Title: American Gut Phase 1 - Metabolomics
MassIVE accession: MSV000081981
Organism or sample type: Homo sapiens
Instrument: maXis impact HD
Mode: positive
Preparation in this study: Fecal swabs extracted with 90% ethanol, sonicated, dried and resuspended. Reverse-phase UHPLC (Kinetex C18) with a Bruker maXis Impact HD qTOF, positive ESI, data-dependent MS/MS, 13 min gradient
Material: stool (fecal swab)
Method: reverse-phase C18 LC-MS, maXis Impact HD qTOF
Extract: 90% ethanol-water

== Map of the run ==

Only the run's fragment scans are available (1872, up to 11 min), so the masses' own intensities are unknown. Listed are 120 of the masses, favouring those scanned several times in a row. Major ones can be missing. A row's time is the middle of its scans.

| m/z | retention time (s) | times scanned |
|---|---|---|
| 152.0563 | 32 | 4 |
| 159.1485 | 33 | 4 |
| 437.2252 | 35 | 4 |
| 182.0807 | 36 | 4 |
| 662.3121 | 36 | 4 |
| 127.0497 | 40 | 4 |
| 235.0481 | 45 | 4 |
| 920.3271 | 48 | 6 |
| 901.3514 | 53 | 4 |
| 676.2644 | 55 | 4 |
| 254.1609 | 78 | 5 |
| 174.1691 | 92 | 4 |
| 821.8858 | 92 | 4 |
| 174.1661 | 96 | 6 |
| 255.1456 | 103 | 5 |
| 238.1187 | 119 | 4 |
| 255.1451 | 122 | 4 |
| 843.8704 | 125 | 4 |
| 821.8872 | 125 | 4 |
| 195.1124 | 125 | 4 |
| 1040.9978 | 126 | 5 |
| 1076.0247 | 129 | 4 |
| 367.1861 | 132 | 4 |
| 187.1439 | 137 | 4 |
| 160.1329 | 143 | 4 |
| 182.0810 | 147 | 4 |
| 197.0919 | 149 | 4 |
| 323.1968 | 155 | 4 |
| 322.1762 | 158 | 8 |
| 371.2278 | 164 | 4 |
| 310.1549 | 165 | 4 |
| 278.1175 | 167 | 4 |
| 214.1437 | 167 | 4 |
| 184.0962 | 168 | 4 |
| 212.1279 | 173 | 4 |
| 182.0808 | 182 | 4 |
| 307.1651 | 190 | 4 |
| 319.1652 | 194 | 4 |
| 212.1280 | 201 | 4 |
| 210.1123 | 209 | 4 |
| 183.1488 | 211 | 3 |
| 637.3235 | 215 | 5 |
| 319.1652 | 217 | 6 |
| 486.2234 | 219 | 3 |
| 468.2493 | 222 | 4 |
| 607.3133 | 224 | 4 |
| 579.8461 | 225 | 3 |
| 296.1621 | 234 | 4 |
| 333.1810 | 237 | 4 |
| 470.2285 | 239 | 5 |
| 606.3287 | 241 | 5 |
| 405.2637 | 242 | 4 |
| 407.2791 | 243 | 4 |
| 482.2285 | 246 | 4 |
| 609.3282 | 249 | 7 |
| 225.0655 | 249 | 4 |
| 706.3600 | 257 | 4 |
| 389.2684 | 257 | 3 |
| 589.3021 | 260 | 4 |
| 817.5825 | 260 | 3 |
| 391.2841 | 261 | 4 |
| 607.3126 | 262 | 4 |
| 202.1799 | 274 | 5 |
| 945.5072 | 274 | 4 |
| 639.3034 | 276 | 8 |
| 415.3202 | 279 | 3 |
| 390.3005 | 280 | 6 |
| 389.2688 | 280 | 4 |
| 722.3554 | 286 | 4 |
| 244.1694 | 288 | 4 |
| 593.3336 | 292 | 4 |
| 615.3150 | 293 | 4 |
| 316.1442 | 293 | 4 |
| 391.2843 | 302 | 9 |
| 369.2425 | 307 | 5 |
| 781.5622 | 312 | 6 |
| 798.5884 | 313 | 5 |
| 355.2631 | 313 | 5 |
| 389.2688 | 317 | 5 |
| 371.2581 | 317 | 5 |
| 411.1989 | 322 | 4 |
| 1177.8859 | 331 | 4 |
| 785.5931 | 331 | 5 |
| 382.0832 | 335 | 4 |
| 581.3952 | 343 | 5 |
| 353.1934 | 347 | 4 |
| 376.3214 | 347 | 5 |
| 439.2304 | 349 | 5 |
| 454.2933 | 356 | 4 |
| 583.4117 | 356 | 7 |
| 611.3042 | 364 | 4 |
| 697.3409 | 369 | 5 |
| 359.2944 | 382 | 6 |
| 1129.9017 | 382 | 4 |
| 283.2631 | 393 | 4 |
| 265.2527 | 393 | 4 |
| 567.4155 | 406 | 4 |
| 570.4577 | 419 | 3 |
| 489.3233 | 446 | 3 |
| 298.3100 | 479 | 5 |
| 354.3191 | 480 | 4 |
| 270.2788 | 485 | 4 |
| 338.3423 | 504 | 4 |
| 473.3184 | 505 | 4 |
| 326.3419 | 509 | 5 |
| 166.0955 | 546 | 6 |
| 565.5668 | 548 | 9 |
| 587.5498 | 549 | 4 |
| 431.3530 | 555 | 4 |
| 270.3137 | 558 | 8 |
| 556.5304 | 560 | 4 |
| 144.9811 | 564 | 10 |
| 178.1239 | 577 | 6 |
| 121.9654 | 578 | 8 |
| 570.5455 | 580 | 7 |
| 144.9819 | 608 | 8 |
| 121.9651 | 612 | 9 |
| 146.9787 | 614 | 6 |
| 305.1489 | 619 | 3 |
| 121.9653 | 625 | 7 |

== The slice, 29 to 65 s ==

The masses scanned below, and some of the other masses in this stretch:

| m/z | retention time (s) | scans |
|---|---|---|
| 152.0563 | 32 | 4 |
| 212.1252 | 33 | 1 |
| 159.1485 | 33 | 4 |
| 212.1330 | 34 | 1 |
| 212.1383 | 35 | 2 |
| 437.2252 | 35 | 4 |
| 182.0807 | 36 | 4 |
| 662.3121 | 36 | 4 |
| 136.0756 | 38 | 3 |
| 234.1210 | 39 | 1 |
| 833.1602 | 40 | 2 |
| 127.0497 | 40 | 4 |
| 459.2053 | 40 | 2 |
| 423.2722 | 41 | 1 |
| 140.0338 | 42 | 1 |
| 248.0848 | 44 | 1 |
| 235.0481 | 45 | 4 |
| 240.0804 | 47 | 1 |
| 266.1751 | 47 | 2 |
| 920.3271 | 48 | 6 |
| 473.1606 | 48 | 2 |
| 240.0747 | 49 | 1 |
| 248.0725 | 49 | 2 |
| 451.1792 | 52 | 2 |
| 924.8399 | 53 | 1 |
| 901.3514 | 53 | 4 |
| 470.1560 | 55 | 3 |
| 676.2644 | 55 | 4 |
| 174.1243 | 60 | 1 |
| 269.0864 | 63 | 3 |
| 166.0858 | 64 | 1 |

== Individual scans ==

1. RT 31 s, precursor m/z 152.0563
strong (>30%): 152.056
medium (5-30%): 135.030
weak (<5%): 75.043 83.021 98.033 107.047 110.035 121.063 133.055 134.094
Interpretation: Composition C5H6N5O+; not identified further. Confidence 1.00.
Peak formulas, by exact mass: m/z 152.056 precursor; m/z 135.030 C5H3N4O+ (NH3 lost); m/z 110.035 C4H4N3O+ (CH2N2 lost)

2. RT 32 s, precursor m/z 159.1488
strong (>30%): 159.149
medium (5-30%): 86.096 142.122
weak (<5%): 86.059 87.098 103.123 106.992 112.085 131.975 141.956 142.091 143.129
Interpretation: Likely formula C8H18N2O ([M+H]+, ion C8H19N2O+). This scan alone may not settle the call. Confidence 0.92.
Peak formulas, by exact mass: m/z 159.149 precursor; m/z 142.122 C8H16NO+ (NH3 lost); m/z 103.123 C5H15N2+ (C3H4O lost); m/z 86.096 C5H12N+ (C3H7NO lost); m/z 86.059 C4H8NO+ (C4H11N lost)
Ranked candidates for C8H18N2O [M+H]+: C3:0 Cadaverine, CCC(=O)NCCCCCN, p=16%; something else, p=84%

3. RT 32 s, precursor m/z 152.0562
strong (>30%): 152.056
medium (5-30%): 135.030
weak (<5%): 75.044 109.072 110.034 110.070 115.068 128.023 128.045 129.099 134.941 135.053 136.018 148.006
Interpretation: Composition C5H6N5O+; not identified further. Confidence 0.96. Class: Imidazopyrimidines. This scan alone may not settle the call.
Peak formulas, by exact mass: m/z 152.056 precursor; m/z 135.030 C5H3N4O+ (NH3 lost); m/z 110.034 C4H4N3O+ (CH2N2 lost)

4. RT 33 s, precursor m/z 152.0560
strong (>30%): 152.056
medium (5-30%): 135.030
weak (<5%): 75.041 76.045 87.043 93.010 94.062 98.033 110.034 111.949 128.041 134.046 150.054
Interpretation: Composition C4H10NO5+; not identified further. This scan alone may not settle the call.

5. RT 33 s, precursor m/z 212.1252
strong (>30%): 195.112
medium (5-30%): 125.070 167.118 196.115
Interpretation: Ion formula probably C9H19NNaO3+. Another ion of the same compound would help confirm this. Some main peaks are unassigned, so the spectrum may be mixed.

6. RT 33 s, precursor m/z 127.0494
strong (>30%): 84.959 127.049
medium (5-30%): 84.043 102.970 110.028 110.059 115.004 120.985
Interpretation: Composition C5H7N2O2+; not identified further. This scan alone may not settle the call.

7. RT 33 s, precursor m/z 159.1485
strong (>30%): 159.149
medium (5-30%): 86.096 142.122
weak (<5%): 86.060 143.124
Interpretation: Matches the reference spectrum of C3:0 Cadaverine. Formula C8H18N2O, ion [M+H]+, structure CCC(=O)NCCCCCN.
Peak formulas, by exact mass: m/z 159.149 precursor; m/z 142.122 C8H16NO+ (NH3 lost); m/z 86.096 C5H12N+ (*CCCCCN); m/z 86.060 C4H8NO+ (*CNC(=O)CC)

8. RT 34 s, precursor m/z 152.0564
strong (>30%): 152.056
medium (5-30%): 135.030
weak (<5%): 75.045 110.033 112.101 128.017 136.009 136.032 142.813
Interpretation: Composition C5H6N5O+; not identified further. This scan alone may not settle the call. Confidence 0.98.
Peak formulas, by exact mass: m/z 152.056 precursor; m/z 135.030 C5H3N4O+ (NH3 lost)

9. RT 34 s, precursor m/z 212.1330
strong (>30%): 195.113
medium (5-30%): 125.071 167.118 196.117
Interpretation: No formula scored well. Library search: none.

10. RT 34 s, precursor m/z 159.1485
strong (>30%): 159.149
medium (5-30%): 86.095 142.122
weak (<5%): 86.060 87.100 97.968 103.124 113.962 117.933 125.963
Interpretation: Likely formula C8H18N2O ([M+H]+, ion C8H19N2O+). This scan alone may not settle the call. Confidence 0.90.
Peak formulas, by exact mass: m/z 159.149 precursor; m/z 142.122 C8H16NO+ (NH3 lost); m/z 86.095 C5H12N+ (C3H7NO lost); m/z 86.060 C4H8NO+ (C4H11N lost)
Ranked candidates for C8H18N2O [M+H]+: C3:0 Cadaverine, CCC(=O)NCCCCCN, p=18%; something else, p=82%

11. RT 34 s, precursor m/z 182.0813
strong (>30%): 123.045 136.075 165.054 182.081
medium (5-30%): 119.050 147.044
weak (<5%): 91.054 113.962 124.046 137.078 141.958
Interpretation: [M+H]+ of Tyrosine (C9H11NO3); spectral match. NC(Cc1ccc(O)cc1)C(=O)O.
Peak formulas, by exact mass: m/z 182.081 precursor; m/z 165.054 C9H9O3+ (NH3 lost); m/z 147.044 C9H7O2+ (H2O + NH3 lost); m/z 136.075 C8H10NO+ (CH2O2 lost); m/z 91.054 C7H7+ (C2H5NO3 lost)

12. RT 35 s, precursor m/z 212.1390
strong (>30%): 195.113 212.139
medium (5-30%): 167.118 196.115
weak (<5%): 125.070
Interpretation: Composition C10H18N3O2+; not identified further. Confidence 0.99.
Peak formulas, by exact mass: m/z 212.139 precursor; m/z 195.113 C10H15N2O2+ (NH3 lost); m/z 167.118 C9H15N2O+ (CH3NO lost); m/z 125.070 C6H9N2O+ (C4H9NO lost)

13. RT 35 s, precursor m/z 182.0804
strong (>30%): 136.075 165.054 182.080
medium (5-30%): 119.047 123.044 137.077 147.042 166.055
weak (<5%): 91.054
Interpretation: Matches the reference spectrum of Tyrosine. Formula C9H11NO3, ion [M+H]+, structure NC(Cc1ccc(O)cc1)C(=O)O. (Organic acids and derivatives / Carboxylic acids and derivatives).
Peak formulas, by exact mass: m/z 182.080 precursor; m/z 165.054 C9H9O3+ (NH3 lost); m/z 136.075 C8H10NO+ (CH2O2 lost); m/z 123.044 C7H7O2+ (C2H5NO lost); m/z 91.054 C7H7+ (C2H5NO3 lost)

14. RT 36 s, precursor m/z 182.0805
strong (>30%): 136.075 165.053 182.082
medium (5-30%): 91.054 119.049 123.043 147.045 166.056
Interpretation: [M+H]+ of Tyrosine (C9H11NO3); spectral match. NC(Cc1ccc(O)cc1)C(=O)O.
Peak formulas, by exact mass: m/z 182.082 precursor; m/z 165.053 C9H9O3+ (NH3 lost); m/z 136.075 C8H10NO+ (CH2O2 lost); m/z 123.043 C7H7O2+ (C2H5NO lost); m/z 119.049 C8H7O+ (CH5NO2 lost); m/z 91.054 C7H7+ (C2H5NO3 lost)

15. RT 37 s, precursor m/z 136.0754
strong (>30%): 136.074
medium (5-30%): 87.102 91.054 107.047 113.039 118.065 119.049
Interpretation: Composition C8H10NO+; not identified further. May be an in-source fragment. Confidence 0.99.
Peak formulas, by exact mass: m/z 136.074 precursor; m/z 119.049 C8H7O+ (NH3 lost); m/z 118.065 C8H8N+ (H2O lost); m/z 91.054 C7H7+ (CH3NO lost)

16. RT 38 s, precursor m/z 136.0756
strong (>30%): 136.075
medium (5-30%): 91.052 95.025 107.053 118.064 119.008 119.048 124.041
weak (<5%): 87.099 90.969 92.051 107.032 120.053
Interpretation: Composition C8H10NO+; not identified further. May be an in-source fragment.

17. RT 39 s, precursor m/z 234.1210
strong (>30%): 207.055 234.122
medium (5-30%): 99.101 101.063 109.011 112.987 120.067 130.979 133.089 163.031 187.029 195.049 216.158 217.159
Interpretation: Composition C10H17N3NaO2+; not identified further. Another ion of the same compound would help confirm this.

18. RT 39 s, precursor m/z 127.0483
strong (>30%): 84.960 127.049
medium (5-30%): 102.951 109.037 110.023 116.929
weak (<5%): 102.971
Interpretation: Reads as inorganic or metal-containing ion. This scan alone may not settle the call. Confidence 0.73.

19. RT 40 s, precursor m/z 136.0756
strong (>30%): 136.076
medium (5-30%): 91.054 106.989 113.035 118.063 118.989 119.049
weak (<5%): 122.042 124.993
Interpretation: Composition C8H10NO+; not identified further. This scan alone may not settle the call.

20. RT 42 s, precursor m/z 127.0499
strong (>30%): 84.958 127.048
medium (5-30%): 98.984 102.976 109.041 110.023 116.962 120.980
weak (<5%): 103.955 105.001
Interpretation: Precursor loses NH3 to 110.023. Small ions: 110.023 C5H4NO2+. No formula scored well. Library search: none.

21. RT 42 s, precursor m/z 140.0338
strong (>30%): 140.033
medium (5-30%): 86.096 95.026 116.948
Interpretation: Ion formula probably C6H6NO3+.

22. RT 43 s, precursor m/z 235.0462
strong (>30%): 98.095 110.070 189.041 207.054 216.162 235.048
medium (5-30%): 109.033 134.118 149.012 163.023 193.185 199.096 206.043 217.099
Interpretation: Precursor loses CH2O2 to 189.041. Small ions: 98.095 C6H12N+. No formula scored well. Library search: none.

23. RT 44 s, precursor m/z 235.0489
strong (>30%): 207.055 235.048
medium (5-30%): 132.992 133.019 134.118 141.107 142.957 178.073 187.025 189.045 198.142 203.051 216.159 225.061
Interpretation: Reads as metal adduct ion. This scan alone may not settle the call. Confidence 0.88.

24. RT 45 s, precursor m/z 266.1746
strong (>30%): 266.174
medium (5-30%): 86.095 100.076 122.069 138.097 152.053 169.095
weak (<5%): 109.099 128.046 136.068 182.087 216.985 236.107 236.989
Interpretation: Ion formula probably C15H24NO3+. Another ion of the same compound would help confirm this.

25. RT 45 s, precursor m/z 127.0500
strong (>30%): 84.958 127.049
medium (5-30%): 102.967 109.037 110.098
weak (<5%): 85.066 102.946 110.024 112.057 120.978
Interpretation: Composition C5H7N2O2+; not identified further. This scan alone may not settle the call.

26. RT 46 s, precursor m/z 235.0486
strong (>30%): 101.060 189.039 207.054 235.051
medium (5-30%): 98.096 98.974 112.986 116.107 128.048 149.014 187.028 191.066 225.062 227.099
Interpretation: Reads as metal adduct ion. This scan alone may not settle the call. Confidence 0.88.

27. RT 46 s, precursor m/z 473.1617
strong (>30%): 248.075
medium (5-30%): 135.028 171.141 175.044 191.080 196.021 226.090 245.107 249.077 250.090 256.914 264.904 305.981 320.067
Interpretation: Composition C16H22N10NaO6+; not identified further. This scan alone may not settle the call. Confidence 0.92.
Peak formulas, by exact mass: m/z 248.075 C8H11N5NaO3+; m/z 226.090 C6H13N5NaO3+; m/z 191.080 C8H9N5O+•

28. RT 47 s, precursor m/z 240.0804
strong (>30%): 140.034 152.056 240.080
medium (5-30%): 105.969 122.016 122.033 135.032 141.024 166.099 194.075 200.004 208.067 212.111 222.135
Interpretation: Precursor loses CH2O2 to 194.075. No formula scored well. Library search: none.

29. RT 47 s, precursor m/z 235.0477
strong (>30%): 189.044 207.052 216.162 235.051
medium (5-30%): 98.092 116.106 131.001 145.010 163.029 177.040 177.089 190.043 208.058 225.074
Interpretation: Reads as metal adduct ion. This scan alone may not settle the call. Confidence 0.88.

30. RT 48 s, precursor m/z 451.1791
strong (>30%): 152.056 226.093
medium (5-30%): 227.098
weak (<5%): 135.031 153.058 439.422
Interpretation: [2M+H]+ of C8H11N5O3, probably Acyclovir, Nc1nc(O)c2ncn(COCCO)c2n1. Another ion of the same compound would help confirm this. Confidence 0.76.
Peak formulas, by exact mass: m/z 226.093 C8H12N5O3+; m/z 152.056 C5H6N5O+ (*n1cnc2c(O)nc(N)nc21)

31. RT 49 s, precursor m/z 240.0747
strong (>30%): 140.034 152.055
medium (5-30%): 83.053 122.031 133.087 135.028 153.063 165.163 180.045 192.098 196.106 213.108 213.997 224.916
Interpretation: No formula scored well. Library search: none.

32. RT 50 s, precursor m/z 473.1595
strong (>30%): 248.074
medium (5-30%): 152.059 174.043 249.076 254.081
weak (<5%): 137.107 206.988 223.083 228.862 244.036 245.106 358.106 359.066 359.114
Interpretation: Appears at about the same time as scan 30, and the two masses fit one molecule, C8H11N5O3, as [2M+H]+ there and [2M+Na]+ here. That would make the ion C16H22N10NaO6+.

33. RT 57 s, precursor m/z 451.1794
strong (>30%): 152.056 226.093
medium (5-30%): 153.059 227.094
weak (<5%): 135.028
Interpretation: [2M+H]+ of C8H11N5O3, probably Acyclovir, Nc1nc(O)c2ncn(COCCO)c2n1. Confidence 0.79. Class: Imidazopyrimidines. Another ion of the same compound would help confirm this.
Peak formulas, by exact mass: m/z 226.093 C8H12N5O3+

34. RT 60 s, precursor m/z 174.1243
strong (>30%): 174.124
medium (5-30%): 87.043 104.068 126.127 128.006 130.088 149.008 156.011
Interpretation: Small ions: 126.127 C8H16N+, 87.043 C4H7O2+. No formula scored well. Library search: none.

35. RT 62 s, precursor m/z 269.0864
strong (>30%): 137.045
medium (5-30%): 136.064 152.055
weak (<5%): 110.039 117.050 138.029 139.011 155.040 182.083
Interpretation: [M+H]+ of C10H12N4O5, probably Inosine, O=c1nc[nH]c2c1ncn2C1OC(CO)C(O)C1O. Confidence 0.88. Class: Purine nucleosides.
Peak formulas, by exact mass: m/z 152.055 C4H10NO5+; m/z 137.045 C5H5N4O+ (*n1cnc2c(=O)nc[nH]c21)
Ranked candidates for C10H12N4O5 [M+H]+: Inosine, O=c1nc[nH]c2c1ncn2C1OC(CO)C(O)C1O, p=88%; something else, p=12%

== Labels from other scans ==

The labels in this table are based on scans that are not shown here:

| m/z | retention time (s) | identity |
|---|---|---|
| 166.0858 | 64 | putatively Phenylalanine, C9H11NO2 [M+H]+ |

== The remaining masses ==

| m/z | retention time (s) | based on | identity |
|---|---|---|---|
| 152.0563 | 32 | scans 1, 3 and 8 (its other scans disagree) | C5H6N5O+ |
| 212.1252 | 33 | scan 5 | tentatively C9H19NNaO3+ (the spectrum may be mixed) |
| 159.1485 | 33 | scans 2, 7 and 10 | putatively C3:0 Cadaverine, C8H18N2O [M+H]+ |
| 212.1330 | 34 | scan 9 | unknown |
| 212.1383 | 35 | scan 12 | C10H18N3O2+ |
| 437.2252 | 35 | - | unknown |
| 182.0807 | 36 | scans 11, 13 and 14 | putatively Tyrosine, C9H11NO3 [M+H]+ |
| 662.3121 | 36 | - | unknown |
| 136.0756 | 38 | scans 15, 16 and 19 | C8H10NO+ |
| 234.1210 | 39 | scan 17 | probably C10H17N3NaO2+ |
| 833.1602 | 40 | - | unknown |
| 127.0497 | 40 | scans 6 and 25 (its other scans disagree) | probably C5H7N2O2+ |
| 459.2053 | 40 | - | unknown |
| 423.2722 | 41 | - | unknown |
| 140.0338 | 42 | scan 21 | tentatively C6H6NO3+ |
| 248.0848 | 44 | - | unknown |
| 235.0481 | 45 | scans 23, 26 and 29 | probably a metal adduct ion |
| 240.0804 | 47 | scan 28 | unknown |
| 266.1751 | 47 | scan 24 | tentatively C15H24NO3+ |
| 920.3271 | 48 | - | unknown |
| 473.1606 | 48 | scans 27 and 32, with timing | probably [2M+Na]+ of the molecule that gives 451.1792 (likely Acyclovir) |
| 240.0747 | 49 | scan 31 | unknown |
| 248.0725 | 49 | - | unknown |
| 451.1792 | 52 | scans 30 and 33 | likely Acyclovir, C8H11N5O3 [2M+H]+ |
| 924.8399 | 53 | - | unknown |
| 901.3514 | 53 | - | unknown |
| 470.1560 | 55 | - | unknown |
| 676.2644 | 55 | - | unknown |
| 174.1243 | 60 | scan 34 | unknown |
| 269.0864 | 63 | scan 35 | likely Inosine, C10H12N4O5 [M+H]+ |

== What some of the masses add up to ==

- At 52 s, 2 masses probably come from one molecule, likely Acyclovir (C8H11N5O3): 451.1792 [2M+H]+ and 473.1606 [2M+Na]+.